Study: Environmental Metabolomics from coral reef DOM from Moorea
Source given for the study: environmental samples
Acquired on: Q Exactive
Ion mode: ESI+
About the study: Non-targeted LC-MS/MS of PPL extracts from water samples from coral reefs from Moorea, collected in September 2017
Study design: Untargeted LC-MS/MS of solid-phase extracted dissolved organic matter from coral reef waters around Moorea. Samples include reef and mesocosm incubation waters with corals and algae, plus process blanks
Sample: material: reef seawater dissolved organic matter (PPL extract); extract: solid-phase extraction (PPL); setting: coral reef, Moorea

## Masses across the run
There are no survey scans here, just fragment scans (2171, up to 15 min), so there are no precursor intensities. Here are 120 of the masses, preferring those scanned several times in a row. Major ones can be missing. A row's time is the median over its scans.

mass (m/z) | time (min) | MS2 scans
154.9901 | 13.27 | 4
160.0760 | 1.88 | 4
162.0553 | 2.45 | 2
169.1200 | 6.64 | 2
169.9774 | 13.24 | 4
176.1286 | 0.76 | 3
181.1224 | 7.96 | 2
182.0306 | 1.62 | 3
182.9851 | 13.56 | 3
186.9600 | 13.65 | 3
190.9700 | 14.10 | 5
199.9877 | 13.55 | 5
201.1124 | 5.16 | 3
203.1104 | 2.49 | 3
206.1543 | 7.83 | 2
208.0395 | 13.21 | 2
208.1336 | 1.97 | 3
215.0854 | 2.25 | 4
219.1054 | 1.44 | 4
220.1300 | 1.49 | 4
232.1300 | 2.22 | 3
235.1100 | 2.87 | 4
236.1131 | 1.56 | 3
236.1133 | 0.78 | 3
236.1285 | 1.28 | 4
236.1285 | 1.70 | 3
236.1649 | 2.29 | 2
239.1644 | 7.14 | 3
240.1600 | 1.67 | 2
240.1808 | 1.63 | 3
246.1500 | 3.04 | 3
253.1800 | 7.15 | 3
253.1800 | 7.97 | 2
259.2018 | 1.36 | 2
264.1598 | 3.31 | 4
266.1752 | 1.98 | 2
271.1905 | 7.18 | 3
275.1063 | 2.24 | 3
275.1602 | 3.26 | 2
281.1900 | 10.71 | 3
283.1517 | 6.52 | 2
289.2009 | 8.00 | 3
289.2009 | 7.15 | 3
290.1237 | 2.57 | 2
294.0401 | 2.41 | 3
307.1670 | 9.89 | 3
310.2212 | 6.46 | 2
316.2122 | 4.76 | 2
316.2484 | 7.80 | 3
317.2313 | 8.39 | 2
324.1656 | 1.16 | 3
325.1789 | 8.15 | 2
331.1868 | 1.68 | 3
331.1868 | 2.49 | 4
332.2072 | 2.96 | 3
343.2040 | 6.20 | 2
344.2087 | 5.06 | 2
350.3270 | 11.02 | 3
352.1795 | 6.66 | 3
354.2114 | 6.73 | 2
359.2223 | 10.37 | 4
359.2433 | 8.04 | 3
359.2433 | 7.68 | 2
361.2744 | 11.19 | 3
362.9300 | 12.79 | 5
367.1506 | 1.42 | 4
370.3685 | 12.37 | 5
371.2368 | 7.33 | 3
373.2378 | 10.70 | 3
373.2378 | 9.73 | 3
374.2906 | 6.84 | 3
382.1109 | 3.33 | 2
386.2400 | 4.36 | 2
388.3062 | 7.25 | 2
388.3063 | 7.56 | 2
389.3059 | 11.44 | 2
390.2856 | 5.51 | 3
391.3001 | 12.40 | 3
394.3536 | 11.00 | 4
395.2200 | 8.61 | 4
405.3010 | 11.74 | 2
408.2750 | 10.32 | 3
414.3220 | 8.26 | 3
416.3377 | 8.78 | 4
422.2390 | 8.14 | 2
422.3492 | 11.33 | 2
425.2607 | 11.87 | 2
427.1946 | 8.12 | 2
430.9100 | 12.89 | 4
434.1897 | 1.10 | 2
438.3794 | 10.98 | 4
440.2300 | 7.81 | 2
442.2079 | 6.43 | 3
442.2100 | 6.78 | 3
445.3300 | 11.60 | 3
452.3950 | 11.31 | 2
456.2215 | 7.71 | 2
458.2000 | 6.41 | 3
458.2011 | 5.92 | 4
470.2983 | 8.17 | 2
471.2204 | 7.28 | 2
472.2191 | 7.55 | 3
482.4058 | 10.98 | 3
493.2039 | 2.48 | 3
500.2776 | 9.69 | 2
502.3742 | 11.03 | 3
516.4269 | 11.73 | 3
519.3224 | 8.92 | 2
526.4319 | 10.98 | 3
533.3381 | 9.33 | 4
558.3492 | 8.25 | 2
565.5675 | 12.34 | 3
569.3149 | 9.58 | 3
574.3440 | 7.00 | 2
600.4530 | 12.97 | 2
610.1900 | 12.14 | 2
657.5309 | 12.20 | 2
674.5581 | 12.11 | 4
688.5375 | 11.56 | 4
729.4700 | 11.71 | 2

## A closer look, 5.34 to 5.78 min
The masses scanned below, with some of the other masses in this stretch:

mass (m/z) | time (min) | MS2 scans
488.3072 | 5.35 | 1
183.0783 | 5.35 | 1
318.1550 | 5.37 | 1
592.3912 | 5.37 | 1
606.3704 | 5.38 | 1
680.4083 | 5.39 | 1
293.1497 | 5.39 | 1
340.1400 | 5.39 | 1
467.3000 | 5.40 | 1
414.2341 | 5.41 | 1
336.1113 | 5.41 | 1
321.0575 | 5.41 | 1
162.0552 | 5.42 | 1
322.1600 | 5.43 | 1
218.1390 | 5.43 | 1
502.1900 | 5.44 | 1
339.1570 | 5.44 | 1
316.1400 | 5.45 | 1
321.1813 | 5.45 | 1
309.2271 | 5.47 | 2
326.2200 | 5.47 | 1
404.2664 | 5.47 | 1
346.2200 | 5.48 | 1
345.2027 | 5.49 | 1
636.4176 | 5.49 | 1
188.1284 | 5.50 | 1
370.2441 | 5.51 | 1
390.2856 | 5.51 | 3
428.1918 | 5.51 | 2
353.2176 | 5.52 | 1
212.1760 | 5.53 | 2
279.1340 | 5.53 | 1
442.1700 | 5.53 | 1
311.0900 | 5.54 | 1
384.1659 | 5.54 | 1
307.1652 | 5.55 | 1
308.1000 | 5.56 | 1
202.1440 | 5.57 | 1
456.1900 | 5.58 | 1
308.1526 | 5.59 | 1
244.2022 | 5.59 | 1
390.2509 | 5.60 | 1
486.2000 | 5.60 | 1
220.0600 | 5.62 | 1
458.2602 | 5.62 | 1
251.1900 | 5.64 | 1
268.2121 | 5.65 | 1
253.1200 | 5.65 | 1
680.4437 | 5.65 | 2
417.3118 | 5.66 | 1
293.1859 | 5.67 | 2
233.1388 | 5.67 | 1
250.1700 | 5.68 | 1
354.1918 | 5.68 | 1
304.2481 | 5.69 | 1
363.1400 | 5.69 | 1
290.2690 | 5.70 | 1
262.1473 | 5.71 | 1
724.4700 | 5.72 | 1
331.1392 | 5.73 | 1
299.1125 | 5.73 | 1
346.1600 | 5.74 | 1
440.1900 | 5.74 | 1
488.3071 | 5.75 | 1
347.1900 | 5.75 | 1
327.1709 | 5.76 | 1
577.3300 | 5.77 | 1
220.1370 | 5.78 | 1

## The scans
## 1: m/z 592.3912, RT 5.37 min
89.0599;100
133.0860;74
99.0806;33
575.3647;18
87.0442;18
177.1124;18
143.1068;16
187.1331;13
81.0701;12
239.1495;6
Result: The ion is C26H58NO13+.
Peak formulas, by exact mass: 575.3647 C26H55O13+ | 239.1495 C10H23O6+ | 187.1331 C10H19O3+ | 177.1124 C8H17O4+ | 143.1068 C8H15O2+ | 133.0860 C6H13O3+ | 99.0806 C6H11O+ | 89.0599 C4H9O2+ | 87.0442 C4H7O2+ | 81.0701 C6H9+

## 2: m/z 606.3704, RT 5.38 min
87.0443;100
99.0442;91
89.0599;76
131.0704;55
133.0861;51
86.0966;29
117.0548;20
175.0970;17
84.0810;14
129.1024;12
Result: The ion is C26H56NO14+.
Peak formulas, by exact mass: 175.0970 C8H15O4+ | 133.0861 C6H13O3+ | 131.0704 C6H11O3+ | 117.0548 C5H9O3+ | 99.0442 C5H7O2+ | 89.0599 C4H9O2+ | 87.0443 C4H7O2+

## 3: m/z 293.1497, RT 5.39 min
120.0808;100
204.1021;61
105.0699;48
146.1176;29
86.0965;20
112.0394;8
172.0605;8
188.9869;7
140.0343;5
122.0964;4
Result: Ion formula probably C15H21N2O4+.
Peak formulas, by exact mass: 204.1021 C12H14NO2+ | 172.0605 C7H10NO4+ | 146.1176 C7H16NO2+ | 140.0343 C6H6NO3+ | 120.0808 C8H10N+ | 112.0394 C5H6NO2+ | 105.0699 C8H9+ | 86.0965 C5H12N+

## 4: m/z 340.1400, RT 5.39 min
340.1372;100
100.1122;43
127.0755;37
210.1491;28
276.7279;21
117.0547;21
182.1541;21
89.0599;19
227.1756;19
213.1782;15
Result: Candidate ion formulas, none certain: C16H22NO7+ 0.61. Top candidate: [M+H]+ of C16H21NO7. Assuming C16H22NO7+: fragments: 210.1491 C12H20NO2+, 127.0755 C7H11O2+, 117.0547 C5H9O3+, 100.1122 C6H14N+, 89.0599 C4H9O2+. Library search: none.

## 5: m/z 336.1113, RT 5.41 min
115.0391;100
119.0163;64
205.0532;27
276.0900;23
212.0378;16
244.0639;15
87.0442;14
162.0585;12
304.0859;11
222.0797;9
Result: Ion C13H22NO7S+, likely [M+H]+ of C13H21NO7S; structure open. Class: Carboxylic acids and derivatives.
Peak formulas, by exact mass: 304.0859 C12H18NO6S+ | 276.0900 C11H18NO5S+ | 244.0639 C10H14NO4S+ | 222.0797 C8H16NO4S+ | 205.0532 C8H13O4S+ | 162.0585 C6H12NO2S+ | 119.0163 C4H7O2S+ | 115.0391 C5H7O3+ | 87.0442 C4H7O2+
Structure candidates for C13H21NO7S [M+H]+, most likely first: COC(=O)CCSCC(NC(=O)CCC(=O)OC)C(=O)OC (in silico): 0.17 | none of these: 0.83

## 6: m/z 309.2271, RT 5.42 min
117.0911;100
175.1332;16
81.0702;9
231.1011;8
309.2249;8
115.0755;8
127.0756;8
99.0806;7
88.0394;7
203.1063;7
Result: Ion C15H33O6+, likely [M+H]+ of C15H32O6; structure open. This scan alone may not settle the call.
Peak formulas, by exact mass: 309.2249 C15H33O6+ precursor | 175.1332 C9H19O3+ | 127.0756 C7H11O2+ | 117.0911 C6H13O2+ | 115.0755 C6H11O2+ | 99.0806 C6H11O+ | 81.0702 C6H9+
Structure candidates for C15H32O6 [M+H]+, most likely first: PPG (5), CC(O)COC(C)COC(C)COC(C)COC(C)CO: 0.15 | CC(O)COC(C)COCC(C)OCC(C)OCC(C)O: 0.03 | none of these: 0.82

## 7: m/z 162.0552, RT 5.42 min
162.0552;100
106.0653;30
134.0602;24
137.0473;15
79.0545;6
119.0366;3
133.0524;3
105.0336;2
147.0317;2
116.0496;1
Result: The ion is C9H8NO2+.
Peak formulas, by exact mass: 162.0552 C9H8NO2+ precursor | 137.0473 C7H7NO2+• | 134.0602 C8H8NO+ | 106.0653 C7H8N+ | 105.0336 C7H5O+ | 79.0545 C6H7+

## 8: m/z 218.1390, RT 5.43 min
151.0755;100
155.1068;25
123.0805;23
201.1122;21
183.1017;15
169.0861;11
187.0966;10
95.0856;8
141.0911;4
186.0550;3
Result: The ion is C10H20NO4+.
Peak formulas, by exact mass: 201.1122 C10H17O4+ | 187.0966 C9H15O4+ | 183.1017 C10H15O3+ | 169.0861 C9H13O3+ | 155.1068 C9H15O2+ | 151.0755 C9H11O2+ | 123.0805 C8H11O+ | 95.0856 C7H11+

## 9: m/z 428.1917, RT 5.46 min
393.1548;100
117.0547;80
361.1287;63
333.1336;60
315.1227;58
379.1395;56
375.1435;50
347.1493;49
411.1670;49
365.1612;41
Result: The ion is C20H30NO9+.
Peak formulas, by exact mass: 411.1670 C20H27O9+ | 393.1548 C20H25O8+ | 379.1395 C19H23O8+ | 375.1435 C20H23O7+ | 365.1612 C19H25O7+ | 361.1287 C19H21O7+ | 347.1493 C19H23O6+ | 333.1336 C18H21O6+ | 315.1227 C18H19O5+ | 117.0547 C5H9O3+

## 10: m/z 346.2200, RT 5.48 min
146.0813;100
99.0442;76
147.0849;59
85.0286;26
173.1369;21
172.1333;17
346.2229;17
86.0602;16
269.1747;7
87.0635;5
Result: The ion is C15H33NNaO6+. Another ion of the same compound would help confirm this.
Peak formulas, by exact mass: 346.2229 C15H33NNaO6+ precursor | 269.1747 C15H25O4+ | 172.1333 C9H18NO2+ | 146.0813 C6H12NO3+ | 99.0442 C5H7O2+ | 86.0602 C4H8NO+ | 85.0286 C4H5O2+

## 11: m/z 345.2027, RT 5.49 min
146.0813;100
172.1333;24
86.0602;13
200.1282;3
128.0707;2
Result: Ion C16H29N2O6+, likely [M+H]+ of C16H28N2O6; structure open.
Peak formulas, by exact mass: 172.1333 C9H18NO2+ | 146.0813 C6H12NO3+ | 86.0602 C4H8NO+

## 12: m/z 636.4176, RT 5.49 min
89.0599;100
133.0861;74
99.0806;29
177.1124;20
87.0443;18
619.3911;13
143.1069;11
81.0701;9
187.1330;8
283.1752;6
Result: Ion C28H62NO14+, likely [M+NH4]+ of C28H58O14; structure open.
Peak formulas, by exact mass: 619.3911 C28H59O14+ | 283.1752 C12H27O7+ | 187.1330 C10H19O3+ | 177.1124 C8H17O4+ | 143.1069 C8H15O2+ | 133.0861 C6H13O3+ | 99.0806 C6H11O+ | 89.0599 C4H9O2+ | 87.0443 C4H7O2+ | 81.0701 C6H9+

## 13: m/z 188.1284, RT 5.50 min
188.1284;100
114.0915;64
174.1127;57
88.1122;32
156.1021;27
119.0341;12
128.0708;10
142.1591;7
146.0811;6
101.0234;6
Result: Ion C9H18NO3+, likely [M+H]+ of C9H17NO3; structure open.
Peak formulas, by exact mass: 188.1284 C9H18NO3+ precursor | 174.1127 C8H16NO3+ | 156.1021 C8H14NO2+ | 146.0811 C6H12NO3+ | 128.0708 C6H10NO2+ | 114.0915 C6H12NO+ | 101.0234 C4H5O3+ | 88.1122 C5H14N+
Structure candidates for C9H17NO3 [M+H]+, most likely first: methyl 3-(3-methylbutylamino)-3-oxopropanoate, COC(=O)CC(=O)NCCC(C)C: 0.11 | none of these: 0.89

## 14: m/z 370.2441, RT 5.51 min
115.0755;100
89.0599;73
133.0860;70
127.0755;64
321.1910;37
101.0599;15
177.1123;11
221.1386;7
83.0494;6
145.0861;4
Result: Ion C16H36NO8+, likely [M+NH4]+ of C16H32O8; structure open.
Peak formulas, by exact mass: 321.1910 C15H29O7+ | 221.1386 C10H21O5+ | 177.1123 C8H17O4+ | 133.0860 C6H13O3+ | 127.0755 C7H11O2+ | 115.0755 C6H11O2+ | 101.0599 C5H9O2+ | 89.0599 C4H9O2+ | 83.0494 C5H7O+

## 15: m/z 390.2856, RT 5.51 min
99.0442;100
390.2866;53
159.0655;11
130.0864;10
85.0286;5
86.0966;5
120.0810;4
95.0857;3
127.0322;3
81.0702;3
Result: Candidate ion formulas, none certain: C20H40NO6+ 0.54. Assuming C20H40NO6+: assigned product ions: 159.0655 C7H11O4+, 99.0442 C5H7O2+, 85.0286 C4H5O2+. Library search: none.

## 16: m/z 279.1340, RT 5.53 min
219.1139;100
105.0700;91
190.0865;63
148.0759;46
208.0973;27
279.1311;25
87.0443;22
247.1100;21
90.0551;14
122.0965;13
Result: Ion C14H19N2O4+, likely [M+H]+ of C14H18N2O4; structure open.
Peak formulas, by exact mass: 279.1311 C14H19N2O4+ precursor | 219.1139 C12H15N2O2+ | 208.0973 C11H14NO3+ | 190.0865 C11H12NO2+ | 148.0759 C9H10NO+ | 122.0965 C8H12N+ | 105.0700 C8H9+ | 90.0551 C3H8NO2+ | 87.0443 C4H7O2+

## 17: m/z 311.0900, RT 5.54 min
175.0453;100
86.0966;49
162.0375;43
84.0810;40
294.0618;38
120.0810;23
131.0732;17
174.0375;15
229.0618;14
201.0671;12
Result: By mass alone: 120.0810 C8H10N+, 86.0966 C5H12N+, 84.0810 C5H10N+. Often a marker: 120.0810 (phenylalanine immonium), 86.0966 (leucine or isoleucine immonium), 84.0810 (lysine or pipecolate immonium); isomers are possible. No formula scored well. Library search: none.

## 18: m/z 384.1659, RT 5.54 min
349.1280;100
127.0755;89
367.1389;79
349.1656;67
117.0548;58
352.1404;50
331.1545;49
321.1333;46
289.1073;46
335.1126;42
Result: The ion is C18H26NO8+.
Peak formulas, by exact mass: 367.1389 C18H23O8+ | 352.1404 C17H22NO7+ | 349.1280 C18H21O7+ | 335.1126 C17H19O7+ | 321.1333 C17H21O6+ | 289.1073 C16H17O5+ | 127.0755 C7H11O2+ | 117.0548 C5H9O3+

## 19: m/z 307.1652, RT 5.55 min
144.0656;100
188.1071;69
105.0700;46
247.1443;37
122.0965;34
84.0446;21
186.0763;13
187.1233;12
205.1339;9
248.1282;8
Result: Ion C16H23N2O4+, likely [M+H]+ of C16H22N2O4; structure open.
Peak formulas, by exact mass: 248.1282 C14H18NO3+ | 247.1443 C14H19N2O2+ | 205.1339 C12H17N2O+ | 188.1071 C12H14NO+ | 187.1233 C12H15N2+ | 186.0763 C8H12NO4+ | 144.0656 C6H10NO3+ | 122.0965 C8H12N+ | 105.0700 C8H9+ | 84.0446 C4H6NO+
Structure candidates for C16H22N2O4 [M+H]+, most likely first: COC(=O)C(CCC(=O)NCCc1ccccc1)NC(C)=O (in silico): 0.21 | none of these: 0.79

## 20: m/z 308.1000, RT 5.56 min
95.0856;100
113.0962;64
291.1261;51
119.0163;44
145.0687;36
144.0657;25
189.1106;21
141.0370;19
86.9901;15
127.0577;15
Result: By mass alone: 144.0657 C6H10NO3+, 113.0962 C7H13O+, 95.0856 C7H11+. No formula scored well. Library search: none.

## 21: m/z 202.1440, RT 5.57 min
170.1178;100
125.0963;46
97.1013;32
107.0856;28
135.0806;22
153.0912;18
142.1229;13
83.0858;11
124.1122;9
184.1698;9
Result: Ion C10H20NO3+, likely [M+H]+ of C10H19NO3; structure open.
Peak formulas, by exact mass: 170.1178 C9H16NO2+ | 153.0912 C9H13O2+ | 142.1229 C8H16NO+ | 135.0806 C9H11O+ | 125.0963 C8H13O+ | 124.1122 C8H14N+ | 107.0856 C8H11+ | 97.1013 C7H13+ | 83.0858 C6H11+
Structure candidates for C10H19NO3 [M+H]+, most likely first: methyl 9-amino-9-oxononanoate, COC(=O)CCCCCCCC(N)=O: 0.42 | 10-amino-10-oxodecanoic acid, NC(=O)CCCCCCCCC(=O)O: 0.03 | 8-amino-3,6-dimethyl-8-oxooctanoic acid, CC(CCC(C)CC(=O)O)CC(N)=O: 0.03 | none of these: 0.52

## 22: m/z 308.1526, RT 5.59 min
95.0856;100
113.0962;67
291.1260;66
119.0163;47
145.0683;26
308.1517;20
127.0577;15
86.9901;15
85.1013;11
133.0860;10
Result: Ion formula probably C13H26NO5S+.
Peak formulas, by exact mass: 308.1517 C13H26NO5S+ precursor | 291.1260 C13H23O5S+ | 145.0683 C7H13OS+ | 133.0860 C6H13O3+ | 127.0577 C7H11S+ | 119.0163 C4H7O2S+ | 113.0962 C7H13O+ | 95.0856 C7H11+ | 86.9901 C3H3OS+ | 85.1013 C6H13+

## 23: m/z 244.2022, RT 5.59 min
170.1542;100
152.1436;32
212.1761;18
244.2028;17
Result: The ion is C12H26N3O2+.
Peak formulas, by exact mass: 244.2028 C12H26N3O2+ precursor | 212.1761 C11H22N3O+ | 170.1542 C10H20NO+ | 152.1436 C10H18N+

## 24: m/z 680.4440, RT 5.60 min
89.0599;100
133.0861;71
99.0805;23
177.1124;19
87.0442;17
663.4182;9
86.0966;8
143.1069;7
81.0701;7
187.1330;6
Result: Ion C30H66NO15+, likely [M+NH4]+ of C30H62O15; structure open.
Peak formulas, by exact mass: 663.4182 C30H63O15+ | 187.1330 C10H19O3+ | 177.1124 C8H17O4+ | 143.1069 C8H15O2+ | 133.0861 C6H13O3+ | 99.0805 C6H11O+ | 89.0599 C4H9O2+ | 87.0442 C4H7O2+ | 81.0701 C6H9+
Structure candidates for C30H62O15 [M+NH4]+, most likely first: CCC(COCCOCCOCCOCCO)(COCCOCCOCCOCCO)COCCOCCOCCOCCO (in silico): 0.10 | OCCOCCOCCOCCOCCOCCOCCCCOCCOCCOCCOCCOCCOCCOCCO: 0.04 | none of these: 0.86

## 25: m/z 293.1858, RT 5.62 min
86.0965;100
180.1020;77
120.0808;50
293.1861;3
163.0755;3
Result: [M+H]+ of C16H24N2O3; probably COC(=O)C(Cc1ccccc1)NC(=O)C(N)CC(C)C or a near isomer.
Peak formulas, by exact mass: 293.1861 C16H25N2O3+ precursor | 180.1020 C10H14NO2+ | 120.0808 C8H10N+ | 86.0965 C5H12N+

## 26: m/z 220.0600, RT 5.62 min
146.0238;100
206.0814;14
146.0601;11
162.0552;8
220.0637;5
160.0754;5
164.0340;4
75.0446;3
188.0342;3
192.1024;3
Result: Losses from the precursor: C2H2O3 to 146.0601. Candidate ion formulas, none certain: C11H10NO4+ 0.56. Top candidate: [M+H]+ of C11H9NO4. Assuming C11H10NO4+: assigned product ions: 164.0340 C8H6NO3+, 162.0552 C9H8NO2+, 146.0601 C9H8NO+. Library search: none.

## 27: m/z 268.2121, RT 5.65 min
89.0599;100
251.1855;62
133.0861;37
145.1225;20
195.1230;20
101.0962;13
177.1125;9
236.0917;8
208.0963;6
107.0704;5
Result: Tetraethyleneglycol monobutyl ether, CCCCOCCOCCOCCOCCO; C12H26O5, [M+NH4]+. No standard was run.
Peak formulas, by exact mass: 251.1855 C12H27O5+ | 195.1230 C8H19O5+ (*OCCOCCOCCOCCO) | 145.1225 C8H17O2+ (*CCOCCOCCCC) | 133.0861 C6H13O3+ (*CCOCCOCCO) | 107.0704 C4H11O3+ (*OCCOCCO) | 101.0962 C6H13O+ (*CCOCCCC) | 89.0599 C4H9O2+ (*CCOCCO)
Structure candidates for C12H26O5 [M+NH4]+, most likely first: Tetraethyleneglycol monobutyl ether, CCCCOCCOCCOCCOCCO: 0.90 | none of these: 0.10

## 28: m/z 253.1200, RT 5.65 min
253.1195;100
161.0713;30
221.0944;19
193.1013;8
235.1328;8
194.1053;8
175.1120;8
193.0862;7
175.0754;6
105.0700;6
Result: Ion C12H17N2O4+, likely [M+H]+ of C12H16N2O4; structure open.
Peak formulas, by exact mass: 253.1195 C12H17N2O4+ precursor | 194.1053 C10H14N2O2+• | 193.0862 C11H13O3+ | 175.0754 C11H11O2+ | 161.0713 C9H9N2O+ | 105.0700 C8H9+

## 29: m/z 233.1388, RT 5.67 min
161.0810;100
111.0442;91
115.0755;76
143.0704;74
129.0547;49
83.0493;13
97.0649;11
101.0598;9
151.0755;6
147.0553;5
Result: Ion C11H21O5+, likely [M+H]+ of C11H20O5; structure open.
Peak formulas, by exact mass: 161.0810 C7H13O4+ | 151.0755 C9H11O2+ | 143.0704 C7H11O3+ | 129.0547 C6H9O3+ | 115.0755 C6H11O2+ | 111.0442 C6H7O2+ | 101.0598 C5H9O2+ | 97.0649 C6H9O+ | 83.0493 C5H7O+
Structure candidates for C11H20O5 [M+H]+, most likely first: 6-O-(4-hydroxybutyl) 1-O-methyl hexanedioate, COC(=O)CCCCC(=O)OCCCCO: 0.24 | 7-(4-hydroxybutoxy)-7-oxoheptanoic acid, O=C(O)CCCCCC(=O)OCCCCO: 0.16 | neopentyl glycol adipate, CC(C)(CO)COC(=O)CCCCC(=O)O: 0.03 | none of these: 0.57

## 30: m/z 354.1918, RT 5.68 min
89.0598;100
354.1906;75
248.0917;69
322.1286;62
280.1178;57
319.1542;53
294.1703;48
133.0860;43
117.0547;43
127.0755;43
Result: The ion is C18H28NO6+.
Peak formulas, by exact mass: 354.1906 C18H28NO6+ precursor | 319.1542 C18H23O5+ | 294.1703 C16H24NO4+ | 280.1178 C14H18NO5+ | 133.0860 C6H13O3+ | 127.0755 C7H11O2+ | 117.0547 C5H9O3+ | 89.0598 C4H9O2+

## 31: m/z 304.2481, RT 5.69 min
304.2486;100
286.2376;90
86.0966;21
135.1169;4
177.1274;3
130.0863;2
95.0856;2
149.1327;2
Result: Ion formula probably C16H34NO4+.
Peak formulas, by exact mass: 304.2486 C16H34NO4+ precursor | 286.2376 C16H32NO3+ | 135.1169 C10H15+ | 86.0966 C5H12N+

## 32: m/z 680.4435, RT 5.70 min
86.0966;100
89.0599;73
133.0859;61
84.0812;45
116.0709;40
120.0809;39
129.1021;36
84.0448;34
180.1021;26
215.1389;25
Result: The ion is C30H66NO15+. This scan alone may not settle the call.
Peak formulas, by exact mass: 180.1021 C10H14NO2+ | 133.0859 C6H13O3+ | 89.0599 C4H9O2+

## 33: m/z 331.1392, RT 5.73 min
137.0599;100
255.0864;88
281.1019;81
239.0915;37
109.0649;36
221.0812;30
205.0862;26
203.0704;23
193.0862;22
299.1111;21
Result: Ion C15H23O8+, likely [M+H]+ of C15H22O8; structure open.
Peak formulas, by exact mass: 281.1019 C14H17O6+ | 255.0864 C12H15O6+ | 239.0915 C12H15O5+ | 221.0812 C12H13O4+ | 205.0862 C12H13O3+ | 203.0704 C12H11O3+ | 193.0862 C11H13O3+ | 137.0599 C8H9O2+ | 109.0649 C7H9O+

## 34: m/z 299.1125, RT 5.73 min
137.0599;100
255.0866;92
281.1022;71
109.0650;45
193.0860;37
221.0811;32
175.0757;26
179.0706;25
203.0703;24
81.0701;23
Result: The ion is C14H19O7+.
Peak formulas, by exact mass: 281.1022 C14H17O6+ | 255.0866 C12H15O6+ | 221.0811 C12H13O4+ | 203.0703 C12H11O3+ | 193.0860 C11H13O3+ | 179.0706 C10H11O3+ | 175.0757 C11H11O2+ | 137.0599 C8H9O2+ | 109.0650 C7H9O+ | 81.0701 C6H9+

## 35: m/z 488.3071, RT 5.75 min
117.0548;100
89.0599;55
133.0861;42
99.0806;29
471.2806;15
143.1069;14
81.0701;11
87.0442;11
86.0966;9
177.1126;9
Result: The ion is C21H46NO11+.
Peak formulas, by exact mass: 471.2806 C21H43O11+ | 177.1126 C8H17O4+ | 143.1069 C8H15O2+ | 133.0861 C6H13O3+ | 117.0548 C5H9O3+ | 99.0806 C6H11O+ | 89.0599 C4H9O2+ | 87.0442 C4H7O2+ | 81.0701 C6H9+

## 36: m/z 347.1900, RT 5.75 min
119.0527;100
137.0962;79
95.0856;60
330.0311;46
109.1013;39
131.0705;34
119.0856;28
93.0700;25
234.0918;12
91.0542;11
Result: By mass alone: 137.0962 C9H13O+, 131.0705 C6H11O3+, 119.0856 C9H11+, 109.1013 C8H13+, 95.0856 C7H11+, 93.0700 C7H9+, 91.0542 C7H7+. No formula scored well. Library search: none.

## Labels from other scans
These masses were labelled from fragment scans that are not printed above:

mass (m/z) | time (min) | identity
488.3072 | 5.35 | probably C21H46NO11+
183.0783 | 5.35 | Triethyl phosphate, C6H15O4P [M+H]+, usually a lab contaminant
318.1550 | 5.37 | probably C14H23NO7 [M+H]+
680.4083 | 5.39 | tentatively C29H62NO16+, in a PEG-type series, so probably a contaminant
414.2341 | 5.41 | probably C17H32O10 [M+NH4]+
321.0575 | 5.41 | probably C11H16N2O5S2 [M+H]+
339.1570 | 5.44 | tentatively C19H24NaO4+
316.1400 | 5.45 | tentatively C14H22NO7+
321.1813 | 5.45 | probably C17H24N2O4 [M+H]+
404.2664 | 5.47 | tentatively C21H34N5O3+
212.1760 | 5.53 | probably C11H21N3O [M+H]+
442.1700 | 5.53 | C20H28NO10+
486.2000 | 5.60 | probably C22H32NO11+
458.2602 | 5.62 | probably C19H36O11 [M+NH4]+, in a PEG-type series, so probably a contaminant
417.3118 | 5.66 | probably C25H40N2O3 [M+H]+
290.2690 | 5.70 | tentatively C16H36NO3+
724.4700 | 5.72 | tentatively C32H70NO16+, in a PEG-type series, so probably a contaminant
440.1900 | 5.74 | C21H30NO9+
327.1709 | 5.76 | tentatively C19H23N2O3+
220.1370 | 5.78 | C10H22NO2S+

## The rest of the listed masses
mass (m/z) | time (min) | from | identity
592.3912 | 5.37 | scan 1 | C26H58NO13+, in a PEG-type series, so probably a contaminant
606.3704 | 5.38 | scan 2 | C26H56NO14+
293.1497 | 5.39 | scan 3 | tentatively C15H21N2O4+
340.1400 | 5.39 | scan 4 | unassigned
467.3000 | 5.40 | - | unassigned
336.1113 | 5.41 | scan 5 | probably C13H21NO7S [M+H]+
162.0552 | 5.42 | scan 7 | C9H8NO2+
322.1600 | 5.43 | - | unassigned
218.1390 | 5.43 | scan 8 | C10H20NO4+
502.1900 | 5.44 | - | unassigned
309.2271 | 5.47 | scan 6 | probably C15H32O6 [M+H]+
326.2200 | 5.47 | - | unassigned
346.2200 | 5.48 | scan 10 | probably C15H33NNaO6+
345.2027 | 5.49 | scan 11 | probably C16H28N2O6 [M+H]+
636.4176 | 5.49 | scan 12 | probably C28H58O14 [M+NH4]+, in a PEG-type series, so probably a contaminant
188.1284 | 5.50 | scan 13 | probably C9H17NO3 [M+H]+
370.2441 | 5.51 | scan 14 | probably C16H32O8 [M+NH4]+, in a PEG-type series, so probably a contaminant
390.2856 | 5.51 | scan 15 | unassigned
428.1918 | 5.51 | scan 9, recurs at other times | C20H30NO9+ (perhaps background, or a peak's tail)
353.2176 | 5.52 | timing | probably [M+H]+ of the molecule that gives 370.2441 (C16H32O8), in a PEG-type series, so probably a contaminant
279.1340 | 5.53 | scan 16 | probably C14H18N2O4 [M+H]+
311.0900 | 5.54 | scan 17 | unassigned
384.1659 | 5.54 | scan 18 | C18H26NO8+
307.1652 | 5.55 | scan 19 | probably C16H22N2O4 [M+H]+
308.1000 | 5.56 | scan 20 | unassigned
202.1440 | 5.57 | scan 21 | probably C10H19NO3 [M+H]+
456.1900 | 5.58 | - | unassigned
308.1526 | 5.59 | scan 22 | tentatively C13H26NO5S+
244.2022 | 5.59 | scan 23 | C12H26N3O2+
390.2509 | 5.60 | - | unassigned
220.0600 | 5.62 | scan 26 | unassigned
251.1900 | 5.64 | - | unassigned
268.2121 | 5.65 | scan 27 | Tetraethyleneglycol monobutyl ether, C12H26O5 [M+NH4]+, usually a lab contaminant
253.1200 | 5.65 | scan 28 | probably C12H16N2O4 [M+H]+
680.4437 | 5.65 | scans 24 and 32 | probably C30H62O15 [M+NH4]+, in a PEG-type series, so probably a contaminant
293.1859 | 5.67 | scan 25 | likely COC(=O)C(Cc1ccccc1)NC(=O)C(N)CC(C)C or an isomer, C16H24N2O3 [M+H]+
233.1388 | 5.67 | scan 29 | probably C11H20O5 [M+H]+
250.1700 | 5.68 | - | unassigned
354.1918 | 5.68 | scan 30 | C18H28NO6+
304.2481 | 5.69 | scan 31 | tentatively C16H34NO4+
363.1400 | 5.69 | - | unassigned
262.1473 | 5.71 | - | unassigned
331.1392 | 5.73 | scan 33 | probably C15H22O8 [M+H]+
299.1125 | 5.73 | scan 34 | C14H19O7+
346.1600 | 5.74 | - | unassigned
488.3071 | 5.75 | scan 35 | C21H46NO11+
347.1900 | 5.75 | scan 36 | unassigned
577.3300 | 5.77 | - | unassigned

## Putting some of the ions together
- At 5.51 min, 2 masses probably come from one molecule, C16H32O8, in a PEG-type series, so probably a contaminant: 370.2441 [M+NH4]+ and 353.2176 [M+H]+.